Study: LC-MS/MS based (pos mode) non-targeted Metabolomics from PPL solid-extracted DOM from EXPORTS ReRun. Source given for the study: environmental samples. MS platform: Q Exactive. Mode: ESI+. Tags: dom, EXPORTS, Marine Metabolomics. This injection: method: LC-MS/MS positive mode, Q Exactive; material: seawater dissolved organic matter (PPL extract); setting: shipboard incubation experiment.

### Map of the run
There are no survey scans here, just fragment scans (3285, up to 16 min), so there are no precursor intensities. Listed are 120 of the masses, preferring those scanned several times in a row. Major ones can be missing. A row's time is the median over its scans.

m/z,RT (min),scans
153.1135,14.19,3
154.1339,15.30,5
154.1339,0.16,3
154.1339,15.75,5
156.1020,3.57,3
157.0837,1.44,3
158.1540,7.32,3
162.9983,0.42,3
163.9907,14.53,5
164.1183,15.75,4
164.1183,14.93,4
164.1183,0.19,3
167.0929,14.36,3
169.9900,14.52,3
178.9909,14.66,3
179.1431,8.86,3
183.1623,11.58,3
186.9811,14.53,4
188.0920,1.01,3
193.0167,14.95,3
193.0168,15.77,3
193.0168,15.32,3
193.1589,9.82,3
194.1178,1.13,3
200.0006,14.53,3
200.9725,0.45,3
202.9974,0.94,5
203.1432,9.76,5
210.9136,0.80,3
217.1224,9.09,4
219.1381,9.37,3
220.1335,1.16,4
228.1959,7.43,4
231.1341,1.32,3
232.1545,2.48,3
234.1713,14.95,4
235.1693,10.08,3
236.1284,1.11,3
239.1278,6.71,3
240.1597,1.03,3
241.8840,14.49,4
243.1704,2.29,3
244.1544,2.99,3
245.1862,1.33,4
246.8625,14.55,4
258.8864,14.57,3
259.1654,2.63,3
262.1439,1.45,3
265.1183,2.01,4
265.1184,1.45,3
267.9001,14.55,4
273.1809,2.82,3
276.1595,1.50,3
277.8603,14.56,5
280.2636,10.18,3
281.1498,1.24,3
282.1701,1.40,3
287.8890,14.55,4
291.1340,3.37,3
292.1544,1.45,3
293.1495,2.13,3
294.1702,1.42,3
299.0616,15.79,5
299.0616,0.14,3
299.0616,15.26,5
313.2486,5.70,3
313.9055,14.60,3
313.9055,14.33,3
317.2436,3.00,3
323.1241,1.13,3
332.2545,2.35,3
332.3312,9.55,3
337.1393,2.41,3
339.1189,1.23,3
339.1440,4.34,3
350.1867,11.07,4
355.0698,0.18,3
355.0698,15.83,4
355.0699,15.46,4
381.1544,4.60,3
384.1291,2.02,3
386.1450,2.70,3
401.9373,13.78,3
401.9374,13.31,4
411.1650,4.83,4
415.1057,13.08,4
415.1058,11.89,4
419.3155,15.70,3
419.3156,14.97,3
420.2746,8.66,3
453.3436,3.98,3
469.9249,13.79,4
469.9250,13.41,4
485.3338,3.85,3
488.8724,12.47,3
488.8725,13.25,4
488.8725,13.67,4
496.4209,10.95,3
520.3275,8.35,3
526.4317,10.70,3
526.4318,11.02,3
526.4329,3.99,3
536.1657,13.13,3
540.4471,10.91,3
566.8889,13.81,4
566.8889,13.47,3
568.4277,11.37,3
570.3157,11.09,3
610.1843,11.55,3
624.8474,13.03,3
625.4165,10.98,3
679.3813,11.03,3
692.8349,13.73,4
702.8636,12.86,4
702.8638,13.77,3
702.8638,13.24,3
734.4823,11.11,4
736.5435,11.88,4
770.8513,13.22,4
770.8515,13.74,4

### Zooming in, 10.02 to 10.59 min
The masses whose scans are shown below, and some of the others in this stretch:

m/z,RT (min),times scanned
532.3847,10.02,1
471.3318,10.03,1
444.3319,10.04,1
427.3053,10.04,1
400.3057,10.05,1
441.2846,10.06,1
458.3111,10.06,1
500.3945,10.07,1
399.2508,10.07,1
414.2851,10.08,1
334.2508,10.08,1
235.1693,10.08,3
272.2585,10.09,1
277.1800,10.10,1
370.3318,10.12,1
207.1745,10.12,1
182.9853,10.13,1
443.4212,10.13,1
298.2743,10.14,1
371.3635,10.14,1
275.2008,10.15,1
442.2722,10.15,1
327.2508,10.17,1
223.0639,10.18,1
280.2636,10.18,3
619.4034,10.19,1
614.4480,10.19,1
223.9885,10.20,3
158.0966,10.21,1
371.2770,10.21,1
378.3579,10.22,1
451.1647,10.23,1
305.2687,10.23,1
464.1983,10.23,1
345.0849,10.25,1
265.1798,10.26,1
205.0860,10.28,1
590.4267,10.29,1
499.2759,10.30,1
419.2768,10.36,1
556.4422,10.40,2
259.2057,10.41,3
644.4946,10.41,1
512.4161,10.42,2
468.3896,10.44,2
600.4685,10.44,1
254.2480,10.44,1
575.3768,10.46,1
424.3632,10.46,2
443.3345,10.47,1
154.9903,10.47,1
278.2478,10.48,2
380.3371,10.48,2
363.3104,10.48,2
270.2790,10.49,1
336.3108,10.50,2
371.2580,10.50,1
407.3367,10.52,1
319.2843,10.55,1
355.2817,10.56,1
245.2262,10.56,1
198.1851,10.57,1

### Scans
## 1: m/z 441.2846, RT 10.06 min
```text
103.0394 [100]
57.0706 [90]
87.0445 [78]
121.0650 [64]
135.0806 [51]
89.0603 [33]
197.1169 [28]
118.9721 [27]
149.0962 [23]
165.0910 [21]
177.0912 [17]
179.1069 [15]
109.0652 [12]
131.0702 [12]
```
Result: Tentatively CCCCCCCCc1ccc(OCCOCCOCCOCCOCC(=O)O)cc1 or a related isomer (C24H40O7, [M+H]+). Estimated probability 0.50.
Peaks: 57.0706: C4H9+; 87.0445: C4H7O2+; 103.0394: C4H7O3+; 109.0652: C7H9O+; 121.0650: C8H9O+; 131.0702: C6H11O3+; 135.0806: C9H11O+; 149.0962: C10H13O+; 165.0910: C10H13O2+; 177.0912: C11H13O2+; 179.1069: C11H15O2+; 197.1169: C11H17O3+
Candidates for C24H40O7 [M+H]+, with the chance of each: CCCCCCCCc1ccc(OCCOCCOCCOCCOCC(=O)O)cc1 0.29; CCCCCC(C)(C)c1ccc(OCCOCCOCCOCCOCC(=O)O)cc1 0.04; CC(C)(C)CC(C)(C)c1ccc(OCCOCCOCCOCCOCC(=O)O)cc1 (in silico) 0.03; something else 0.64

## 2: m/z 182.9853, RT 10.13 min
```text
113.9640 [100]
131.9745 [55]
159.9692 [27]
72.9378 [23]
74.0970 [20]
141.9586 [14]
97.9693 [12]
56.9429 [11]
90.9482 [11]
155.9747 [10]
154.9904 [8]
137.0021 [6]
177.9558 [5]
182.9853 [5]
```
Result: Likely inorganic or metal-containing ion. Estimated probability 0.80.

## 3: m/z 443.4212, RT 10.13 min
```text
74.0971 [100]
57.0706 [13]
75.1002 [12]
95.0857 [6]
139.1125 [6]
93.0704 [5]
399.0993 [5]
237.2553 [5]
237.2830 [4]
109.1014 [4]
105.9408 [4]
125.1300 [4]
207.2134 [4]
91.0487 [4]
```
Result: Ranked ion formulas (unconfirmed): C26H55N2O3+ 0.33. Low-mass fragments fit 139.1125 C9H15O+, 95.0857 C7H11+, 74.0971 C4H12N+.

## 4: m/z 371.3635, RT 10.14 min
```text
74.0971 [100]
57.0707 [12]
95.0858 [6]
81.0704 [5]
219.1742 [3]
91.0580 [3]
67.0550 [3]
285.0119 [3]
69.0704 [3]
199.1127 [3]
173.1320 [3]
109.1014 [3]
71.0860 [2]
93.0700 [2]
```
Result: Ion formula probably C22H47N2O2+. Estimated probability 0.86.
Peaks: 57.0707: C4H9+; 74.0971: C4H12N+; 81.0704: C6H9+; 95.0858: C7H11+

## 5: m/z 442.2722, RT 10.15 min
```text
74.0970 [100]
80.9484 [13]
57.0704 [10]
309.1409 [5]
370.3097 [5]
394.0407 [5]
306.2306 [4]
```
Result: Low-mass fragments fit 74.0970 C4H12N+, 57.0704 C4H9+.

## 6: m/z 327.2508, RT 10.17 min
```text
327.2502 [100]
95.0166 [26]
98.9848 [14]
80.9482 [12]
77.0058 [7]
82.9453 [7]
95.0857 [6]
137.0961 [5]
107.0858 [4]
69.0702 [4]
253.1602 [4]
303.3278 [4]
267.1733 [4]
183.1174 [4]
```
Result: Ion formula C17H36NaO4+; adduct and structure open. Another ion of the same compound would help confirm this.

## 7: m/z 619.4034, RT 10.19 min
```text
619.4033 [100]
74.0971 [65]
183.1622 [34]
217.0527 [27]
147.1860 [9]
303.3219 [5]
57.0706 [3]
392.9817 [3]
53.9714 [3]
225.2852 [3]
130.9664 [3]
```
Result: Ion formula C30H60NaO11+; adduct and structure open. Another ion of the same compound would help confirm this.

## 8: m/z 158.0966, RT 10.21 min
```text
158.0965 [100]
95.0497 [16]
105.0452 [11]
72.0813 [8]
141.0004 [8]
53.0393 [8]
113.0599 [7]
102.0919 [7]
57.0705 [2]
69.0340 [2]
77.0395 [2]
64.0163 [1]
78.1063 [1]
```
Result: Unknown.

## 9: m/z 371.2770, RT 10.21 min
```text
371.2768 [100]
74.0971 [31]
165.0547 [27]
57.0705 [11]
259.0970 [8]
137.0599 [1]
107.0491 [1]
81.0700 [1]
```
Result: Ion formula C19H40NaO5+; adduct and structure open. Another ion of the same compound would help confirm this.

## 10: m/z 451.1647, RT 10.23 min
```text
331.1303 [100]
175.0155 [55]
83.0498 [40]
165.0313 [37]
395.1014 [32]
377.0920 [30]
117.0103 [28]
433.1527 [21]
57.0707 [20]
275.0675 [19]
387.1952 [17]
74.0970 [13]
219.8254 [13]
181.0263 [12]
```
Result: Ion formula probably C19H33O8P2+. Estimated probability 0.61.
Peaks: 57.0707: C4H9+; 83.0498: C5H7O+; 165.0313: C5H10O4P+; 175.0155: C6H8O4P+; 181.0263: C5H10O5P+; 377.0920: C15H23O7P2+ loss of C4H10O

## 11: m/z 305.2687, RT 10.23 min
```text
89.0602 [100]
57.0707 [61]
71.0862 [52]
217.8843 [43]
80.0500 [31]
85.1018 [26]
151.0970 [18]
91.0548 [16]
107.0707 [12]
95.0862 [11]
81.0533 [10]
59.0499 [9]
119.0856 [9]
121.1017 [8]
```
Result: Tentatively 2-[2-(2-undecoxyethoxy)ethoxy]ethanol, CCCCCCCCCCCOCCOCCOCCO or a related isomer (C17H36O4, [M+H]+). Estimated probability 0.62. Likely class: Organooxygen compounds.
Peaks: 57.0707: C4H9+; 59.0499: C3H7O+; 71.0862: C5H11+; 85.1018: C6H13+; 91.0548: C7H7+; 95.0862: C7H11+; 107.0707: C4H11O3+ loss of C13H26O; 119.0856: C9H11+; 121.1017: C9H13+; 151.0970: C6H15O4+ loss of C11H22

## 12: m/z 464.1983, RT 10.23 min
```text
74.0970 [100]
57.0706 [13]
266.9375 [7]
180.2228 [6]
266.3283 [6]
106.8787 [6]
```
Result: Ranked ion formulas (unconfirmed): C16H34NO14+ 0.08. Low-mass fragments fit 74.0970 C4H12N+.

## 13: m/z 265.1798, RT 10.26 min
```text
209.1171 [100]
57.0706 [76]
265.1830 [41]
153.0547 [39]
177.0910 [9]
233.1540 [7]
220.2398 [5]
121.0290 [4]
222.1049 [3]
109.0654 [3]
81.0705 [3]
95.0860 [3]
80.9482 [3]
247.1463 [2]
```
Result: Tentatively Methyl 3,5-di-tert-butyl-4-hydroxybenzoate, COC(=O)c1cc(C(C)(C)C)c(O)c(C(C)(C)C)c1 (C16H24O3, [M+H]+). Estimated probability 0.52. Likely class: Benzene and substituted derivatives.
Peaks: 57.0706: C4H9+; 121.0290: C7H5O2+ loss of C9H20O; 153.0547: C8H9O3+ loss of C8H16; 177.0910: C11H13O2+ loss of C5H12O; 209.1171: C12H17O3+ loss of C4H8; 233.1540: C15H21O2+ loss of CH4O; 265.1830: precursor
Candidates for C16H24O3 [M+H]+, with the chance of each: Methyl 3,5-di-tert-butyl-4-hydroxybenzoate, COC(=O)c1cc(C(C)(C)C)c(O)c(C(C)(C)C)c1 0.52; something else 0.48

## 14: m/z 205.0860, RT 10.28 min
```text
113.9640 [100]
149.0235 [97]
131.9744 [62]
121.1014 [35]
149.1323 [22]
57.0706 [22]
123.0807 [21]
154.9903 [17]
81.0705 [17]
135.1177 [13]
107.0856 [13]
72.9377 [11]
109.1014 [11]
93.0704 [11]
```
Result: Ion formula C12H13O3+; adduct and structure open.

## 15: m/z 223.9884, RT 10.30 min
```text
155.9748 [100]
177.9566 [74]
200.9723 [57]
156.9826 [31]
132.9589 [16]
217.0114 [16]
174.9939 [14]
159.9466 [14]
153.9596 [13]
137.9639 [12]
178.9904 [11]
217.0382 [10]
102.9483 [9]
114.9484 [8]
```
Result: Likely inorganic or metal-containing ion. Estimated probability 0.80.

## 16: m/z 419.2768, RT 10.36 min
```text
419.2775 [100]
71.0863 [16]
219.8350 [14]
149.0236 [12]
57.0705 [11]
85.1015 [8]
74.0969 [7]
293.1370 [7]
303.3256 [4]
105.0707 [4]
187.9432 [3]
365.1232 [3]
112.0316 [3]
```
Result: Low-mass fragments fit 85.1015 C6H13+, 74.0969 C4H12N+, 57.0705 C4H9+.

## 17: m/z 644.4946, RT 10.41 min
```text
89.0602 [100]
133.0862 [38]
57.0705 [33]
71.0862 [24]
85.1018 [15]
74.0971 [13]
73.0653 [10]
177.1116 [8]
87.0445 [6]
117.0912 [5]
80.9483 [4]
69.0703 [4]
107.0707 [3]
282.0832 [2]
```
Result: Tentatively CCCCCCCCCCCCOCCOCCOCCOCCOCCOCCOCCOCCOCCOCCO or a related isomer (C32H66O11, [M+NH4]+). Estimated probability 0.53. Likely class: Organooxygen compounds.
Peaks: 57.0705: C4H9+; 69.0703: C5H9+; 71.0862: C5H11+; 73.0653: C4H9O+; 85.1018: C6H13+; 87.0445: C4H7O2+; 89.0602: C4H9O2+; 117.0912: C6H13O2+; 133.0862: C6H13O3+

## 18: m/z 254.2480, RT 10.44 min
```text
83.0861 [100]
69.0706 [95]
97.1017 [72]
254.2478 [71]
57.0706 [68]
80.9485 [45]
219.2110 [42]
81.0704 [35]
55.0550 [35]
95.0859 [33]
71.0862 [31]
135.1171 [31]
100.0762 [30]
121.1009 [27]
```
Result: Ion C16H32NO+, likely [M+H]+ of C16H31NO; structure open. Estimated probability 0.75. Likely class: Fatty Acyls.
Peaks: 55.0550: C4H7+ loss of C12H25NO; 57.0706: C4H9+ loss of C12H23NO; 69.0706: C5H9+ loss of C11H23NO; 71.0862: C5H11+ loss of C11H21NO; 81.0704: C6H9+ loss of C10H23NO; 83.0861: C6H11+ loss of C10H21NO; 95.0859: C7H11+ loss of C9H21NO; 97.1017: C7H13+ loss of C9H19NO; 100.0762: C5H10NO+ loss of C11H22; 121.1009: C9H13+; 135.1171: C10H15+; 219.2110: C16H27+ loss of H2O + NH3; 254.2478: precursor

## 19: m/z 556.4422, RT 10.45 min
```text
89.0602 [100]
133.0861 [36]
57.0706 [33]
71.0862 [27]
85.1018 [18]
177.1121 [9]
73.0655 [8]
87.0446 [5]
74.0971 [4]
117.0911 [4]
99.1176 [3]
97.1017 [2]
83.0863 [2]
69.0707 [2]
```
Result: [M+NH4]+ of C28H58O9; probably Octaethylene glycol monododecyl ether, CCCCCCCCCCCCOCCOCCOCCOCCOCCOCCOCCOCCO or a near isomer. Estimated probability 0.74.
Peaks: 57.0706: C4H9+; 71.0862: C5H11+; 73.0655: C4H9O+; 85.1018: C6H13+; 87.0446: C4H7O2+; 89.0602: C4H9O2+; 133.0861: C6H13O3+; 177.1121: C8H17O4+

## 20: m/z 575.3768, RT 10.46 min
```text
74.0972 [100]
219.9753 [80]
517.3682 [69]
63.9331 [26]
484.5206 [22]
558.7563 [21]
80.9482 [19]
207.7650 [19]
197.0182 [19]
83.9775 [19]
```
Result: Ion formula C28H56NaO10+; adduct and structure open. Another ion of the same compound would help confirm this.

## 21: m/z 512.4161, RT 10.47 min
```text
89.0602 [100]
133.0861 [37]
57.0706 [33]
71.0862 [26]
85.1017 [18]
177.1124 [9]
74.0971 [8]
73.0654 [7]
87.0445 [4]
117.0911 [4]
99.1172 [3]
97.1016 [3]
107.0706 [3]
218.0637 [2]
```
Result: Tentatively Dodecylheptaglycol, CCCCCCCCCCCCOCCOCCOCCOCCOCCOCCOCCO or a related isomer (C26H54O8, [M+NH4]+). Estimated probability 0.53. Likely class: Organooxygen compounds.
Peaks: 57.0706: C4H9+; 71.0862: C5H11+; 73.0654: C4H9O+; 85.1017: C6H13+; 87.0445: C4H7O2+; 89.0602: C4H9O2+; 133.0861: C6H13O3+; 177.1124: C8H17O4+

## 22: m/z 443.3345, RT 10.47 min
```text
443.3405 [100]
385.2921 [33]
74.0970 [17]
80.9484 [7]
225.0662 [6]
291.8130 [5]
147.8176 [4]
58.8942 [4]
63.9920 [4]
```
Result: Ion formula probably C23H48NaO6+. Another ion of the same compound would help confirm this.

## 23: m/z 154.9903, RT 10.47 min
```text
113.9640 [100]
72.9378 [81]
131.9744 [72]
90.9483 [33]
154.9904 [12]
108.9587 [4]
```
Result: Likely inorganic or metal-containing ion. Estimated probability 0.80.

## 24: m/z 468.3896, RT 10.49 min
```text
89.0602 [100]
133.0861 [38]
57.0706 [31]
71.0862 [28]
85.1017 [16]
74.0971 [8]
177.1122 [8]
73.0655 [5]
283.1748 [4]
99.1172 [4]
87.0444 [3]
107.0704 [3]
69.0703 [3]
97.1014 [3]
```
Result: Tentatively Hexaethylene glycol monododecyl ether, CCCCCCCCCCCCOCCOCCOCCOCCOCCOCCO or a related isomer (C24H50O7, [M+NH4]+). Estimated probability 0.57. Likely class: Organooxygen compounds.
Peaks: 57.0706: C4H9+; 71.0862: C5H11+; 73.0655: C4H9O+; 85.1017: C6H13+

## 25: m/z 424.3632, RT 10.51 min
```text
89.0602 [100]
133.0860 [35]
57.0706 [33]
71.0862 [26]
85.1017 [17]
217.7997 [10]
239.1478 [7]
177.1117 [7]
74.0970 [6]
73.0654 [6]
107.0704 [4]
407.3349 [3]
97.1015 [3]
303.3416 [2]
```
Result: Tentatively Laureth-5, CCCCCCCCCCCCOCCOCCOCCOCCOCCO or a related isomer (C22H46O6, [M+NH4]+). Estimated probability 0.69. Likely class: Organooxygen compounds.
Peaks: 57.0706: C4H9+; 71.0862: C5H11+; 73.0654: C4H9O+; 85.1017: C6H13+

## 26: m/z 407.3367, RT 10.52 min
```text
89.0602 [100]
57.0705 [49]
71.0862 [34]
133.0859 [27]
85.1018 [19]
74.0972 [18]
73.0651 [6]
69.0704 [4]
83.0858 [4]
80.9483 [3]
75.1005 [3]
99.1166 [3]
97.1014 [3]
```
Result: Comes out with scan 25, and together they fit one molecule, C22H46O6, as [M+NH4]+ there and [M+H]+ here. [M+H]+ of C22H46O6; probably Laureth-5, CCCCCCCCCCCCOCCOCCOCCOCCOCCO or a near isomer. Estimated probability 0.88.
Peaks: 57.0705: C4H9+; 71.0862: C5H11+; 73.0651: C4H9O+; 85.1018: C6H13+

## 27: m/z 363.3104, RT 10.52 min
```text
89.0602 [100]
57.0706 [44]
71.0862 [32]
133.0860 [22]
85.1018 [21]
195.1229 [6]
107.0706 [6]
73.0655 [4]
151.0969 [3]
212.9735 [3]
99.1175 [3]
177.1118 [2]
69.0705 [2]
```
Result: [M+H]+ of 3,6,9,12-Tetraoxatetracosan-1-ol (C20H42O5); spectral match. C(CCCC)CCCCCCCOCCOCCOCCOCCO Branching and double-bond position are not determined by this spectrum.
Peaks: 57.0706: C4H9+; 69.0705: C5H9+; 71.0862: C5H11+; 73.0655: C4H9O+; 85.1018: C6H13+; 99.1175: C7H15+; 107.0706: C4H11O3+; 151.0969: C6H15O4+; 195.1229: C8H19O5+ loss of C12H24

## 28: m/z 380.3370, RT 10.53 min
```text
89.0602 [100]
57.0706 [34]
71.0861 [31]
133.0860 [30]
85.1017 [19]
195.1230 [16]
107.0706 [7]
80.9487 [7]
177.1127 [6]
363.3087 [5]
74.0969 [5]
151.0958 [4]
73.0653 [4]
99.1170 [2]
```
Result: Appears at about the same time as scan 27, and the two masses fit one molecule, C20H42O5, as [M+H]+ there and [M+NH4]+ here. [M+NH4]+ of C20H42O5; probably 3,6,9,12-Tetraoxatetracosan-1-ol, CCCCCCCCCCCCOCCOCCOCCOCCO or a near isomer. Estimated probability 0.81.
Peaks: 57.0706: C4H9+; 71.0861: C5H11+; 85.1017: C6H13+; 107.0706: C4H11O3+; 195.1230: C8H19O5+ loss of C12H27N

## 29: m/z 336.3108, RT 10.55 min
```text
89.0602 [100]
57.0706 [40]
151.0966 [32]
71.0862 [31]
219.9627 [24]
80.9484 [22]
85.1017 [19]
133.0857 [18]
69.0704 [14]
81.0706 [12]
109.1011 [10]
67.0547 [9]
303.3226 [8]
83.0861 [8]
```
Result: [M+NH4]+ of C18H38O4; probably Triethylene Glycol Monododecyl Ether, CCCCCCCCCCCCOCCOCCOCCO or a near isomer. Estimated probability 0.75. Likely class: Organooxygen compounds.
Peaks: 57.0706: C4H9+; 67.0547: C5H7+; 69.0704: C5H9+; 71.0862: C5H11+; 81.0706: C6H9+; 83.0861: C6H11+; 85.1017: C6H13+; 109.1011: C8H13+; 151.0966: C6H15O4+ loss of C12H27N

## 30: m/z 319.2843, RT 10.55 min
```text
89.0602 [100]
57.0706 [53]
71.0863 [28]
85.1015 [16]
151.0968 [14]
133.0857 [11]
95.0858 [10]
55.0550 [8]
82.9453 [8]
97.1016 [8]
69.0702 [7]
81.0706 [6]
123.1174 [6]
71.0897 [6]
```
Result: Elutes with scan 29, and the two masses fit one molecule, C18H38O4, as [M+NH4]+ there and [M+H]+ here. Neutral formula C18H38O4 ([M+H]+); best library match Triethylene Glycol Monododecyl Ether, SMILES O(CCCCCCCCCCCC)CCOCCOCCO. Branching and double-bond position are not determined by this spectrum.
Peaks: 57.0706: C4H9+; 71.0863: C5H11+; 85.1015: C6H13+; 97.1016: C7H13+; 151.0968: C6H15O4+ loss of C12H24

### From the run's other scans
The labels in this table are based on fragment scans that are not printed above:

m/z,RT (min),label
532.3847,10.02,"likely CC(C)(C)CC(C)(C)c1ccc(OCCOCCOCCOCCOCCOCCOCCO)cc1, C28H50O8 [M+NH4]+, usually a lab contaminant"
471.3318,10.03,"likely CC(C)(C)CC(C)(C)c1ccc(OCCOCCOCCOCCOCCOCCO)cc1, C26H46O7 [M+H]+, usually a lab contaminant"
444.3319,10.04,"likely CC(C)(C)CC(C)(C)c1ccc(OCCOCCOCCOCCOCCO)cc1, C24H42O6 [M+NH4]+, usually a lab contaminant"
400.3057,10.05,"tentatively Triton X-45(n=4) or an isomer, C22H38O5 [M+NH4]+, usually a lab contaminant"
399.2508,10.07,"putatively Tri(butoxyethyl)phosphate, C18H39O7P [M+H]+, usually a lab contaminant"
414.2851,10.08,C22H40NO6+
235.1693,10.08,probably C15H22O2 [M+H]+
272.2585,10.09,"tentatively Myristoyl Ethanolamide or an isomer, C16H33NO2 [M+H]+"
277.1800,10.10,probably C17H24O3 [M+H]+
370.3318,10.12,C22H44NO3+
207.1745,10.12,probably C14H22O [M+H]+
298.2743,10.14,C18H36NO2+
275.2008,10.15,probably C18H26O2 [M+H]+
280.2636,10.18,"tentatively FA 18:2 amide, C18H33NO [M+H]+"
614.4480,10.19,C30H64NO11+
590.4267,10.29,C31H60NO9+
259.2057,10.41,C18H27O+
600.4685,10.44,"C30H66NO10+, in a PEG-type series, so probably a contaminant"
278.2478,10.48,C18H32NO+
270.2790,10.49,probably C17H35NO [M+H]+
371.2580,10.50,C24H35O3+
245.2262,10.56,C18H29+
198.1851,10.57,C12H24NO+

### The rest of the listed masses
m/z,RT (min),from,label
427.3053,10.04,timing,"probably [M+H]+ of the molecule that gives 444.3319 (likely CC(C)(C)CC(C)(C)c1ccc(OCCOCCOCCOCCOCCO)cc1), usually a lab contaminant"
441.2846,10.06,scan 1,"tentatively CCCCCCCCc1ccc(OCCOCCOCCOCCOCC(=O)O)cc1 or an isomer, C24H40O7 [M+H]+, usually a lab contaminant"
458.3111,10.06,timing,"probably [M+NH4]+ of the molecule that gives 441.2846 (tentatively CCCCCCCCc1ccc(OCCOCCOCCOCCOCC(=O)O)cc1 or an isomer), usually a lab contaminant"
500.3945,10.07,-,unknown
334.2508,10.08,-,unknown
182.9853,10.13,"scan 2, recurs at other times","probably an inorganic or metal-containing ion (perhaps background, or a peak's tail)"
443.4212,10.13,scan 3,unknown
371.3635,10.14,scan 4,tentatively C22H47N2O2+
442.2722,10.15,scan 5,unknown
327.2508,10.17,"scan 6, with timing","probably [M+Na]+ of the molecule that gives 305.2687 (tentatively 2-[2-(2-undecoxyethoxy)ethoxy]ethanol or an isomer), usually a lab contaminant"
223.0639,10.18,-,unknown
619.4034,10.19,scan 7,probably C30H60NaO11+
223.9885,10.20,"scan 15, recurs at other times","probably an inorganic or metal-containing ion (perhaps background, or a peak's tail)"
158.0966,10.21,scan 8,unknown
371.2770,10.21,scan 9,probably C19H40NaO5+
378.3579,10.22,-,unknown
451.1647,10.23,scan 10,tentatively C19H33O8P2+
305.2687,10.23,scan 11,"tentatively 2-[2-(2-undecoxyethoxy)ethoxy]ethanol or an isomer, C17H36O4 [M+H]+, usually a lab contaminant"
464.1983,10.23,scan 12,unknown
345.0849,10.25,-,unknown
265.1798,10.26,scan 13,"tentatively Methyl 3,5-di-tert-butyl-4-hydroxybenzoate, C16H24O3 [M+H]+, usually a lab contaminant"
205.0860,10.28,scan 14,probably C12H13O3+
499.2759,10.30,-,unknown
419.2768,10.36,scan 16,unknown
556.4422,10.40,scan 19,"likely Octaethylene glycol monododecyl ether or an isomer, C28H58O9 [M+NH4]+, usually a lab contaminant"
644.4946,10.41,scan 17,"tentatively CCCCCCCCCCCCOCCOCCOCCOCCOCCOCCOCCOCCOCCOCCO or an isomer, C32H66O11 [M+NH4]+, usually a lab contaminant"
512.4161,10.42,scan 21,"tentatively Dodecylheptaglycol or an isomer, C26H54O8 [M+NH4]+, usually a lab contaminant"
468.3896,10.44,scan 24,"tentatively Hexaethylene glycol monododecyl ether or an isomer, C24H50O7 [M+NH4]+, usually a lab contaminant"
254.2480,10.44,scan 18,probably C16H31NO [M+H]+
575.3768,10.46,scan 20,probably C28H56NaO10+
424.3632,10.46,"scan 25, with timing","probably [M+NH4]+ of the molecule that gives 407.3367 (likely Laureth-5 or an isomer), usually a lab contaminant"
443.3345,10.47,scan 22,tentatively C23H48NaO6+
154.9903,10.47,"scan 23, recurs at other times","probably an inorganic or metal-containing ion (perhaps background, or a peak's tail)"
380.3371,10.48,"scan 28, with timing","probably [M+NH4]+ of the molecule that gives 363.3104 (putatively 3,6,9,12-Tetraoxatetracosan-1-ol or an isomer), usually a lab contaminant"
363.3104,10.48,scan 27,"putatively 3,6,9,12-Tetraoxatetracosan-1-ol or an isomer, C20H42O5 [M+H]+, usually a lab contaminant"
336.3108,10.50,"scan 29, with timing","probably [M+NH4]+ of the molecule that gives 319.2843 (putatively Triethylene Glycol Monododecyl Ether or an isomer), usually a lab contaminant"
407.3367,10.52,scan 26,"likely Laureth-5 or an isomer, C22H46O6 [M+H]+, usually a lab contaminant"
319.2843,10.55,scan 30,"putatively Triethylene Glycol Monododecyl Ether or an isomer, C18H38O4 [M+H]+, usually a lab contaminant"
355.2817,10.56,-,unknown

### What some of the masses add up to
- At 10.04 min, 2 masses probably come from one molecule, likely CC(C)(C)CC(C)(C)c1ccc(OCCOCCOCCOCCOCCO)cc1 (C24H42O6), usually a lab contaminant: 444.3319 [M+NH4]+ and 427.3053 [M+H]+.
- At 10.06 min, 2 masses probably come from one molecule, tentatively CCCCCCCCc1ccc(OCCOCCOCCOCCOCC(=O)O)cc1 or an isomer (C24H40O7), usually a lab contaminant: 441.2846 [M+H]+ and 458.3111 [M+NH4]+.
- At 10.23 min, 2 masses probably come from one molecule, tentatively 2-[2-(2-undecoxyethoxy)ethoxy]ethanol or an isomer (C17H36O4), usually a lab contaminant: 305.2687 [M+H]+ and 327.2508 [M+Na]+.
- At 10.48 min, 2 masses probably come from one molecule, putatively 3,6,9,12-Tetraoxatetracosan-1-ol or an isomer (C20H42O5), usually a lab contaminant: 363.3104 [M+H]+ and 380.3371 [M+NH4]+.
- At 10.52 min, 2 masses probably come from one molecule, likely Laureth-5 or an isomer (C22H46O6), usually a lab contaminant: 407.3367 [M+H]+ and 424.3632 [M+NH4]+.
- At 10.55 min, 2 masses probably come from one molecule, putatively Triethylene Glycol Monododecyl Ether or an isomer (C18H38O4), usually a lab contaminant: 319.2843 [M+H]+ and 336.3108 [M+NH4]+.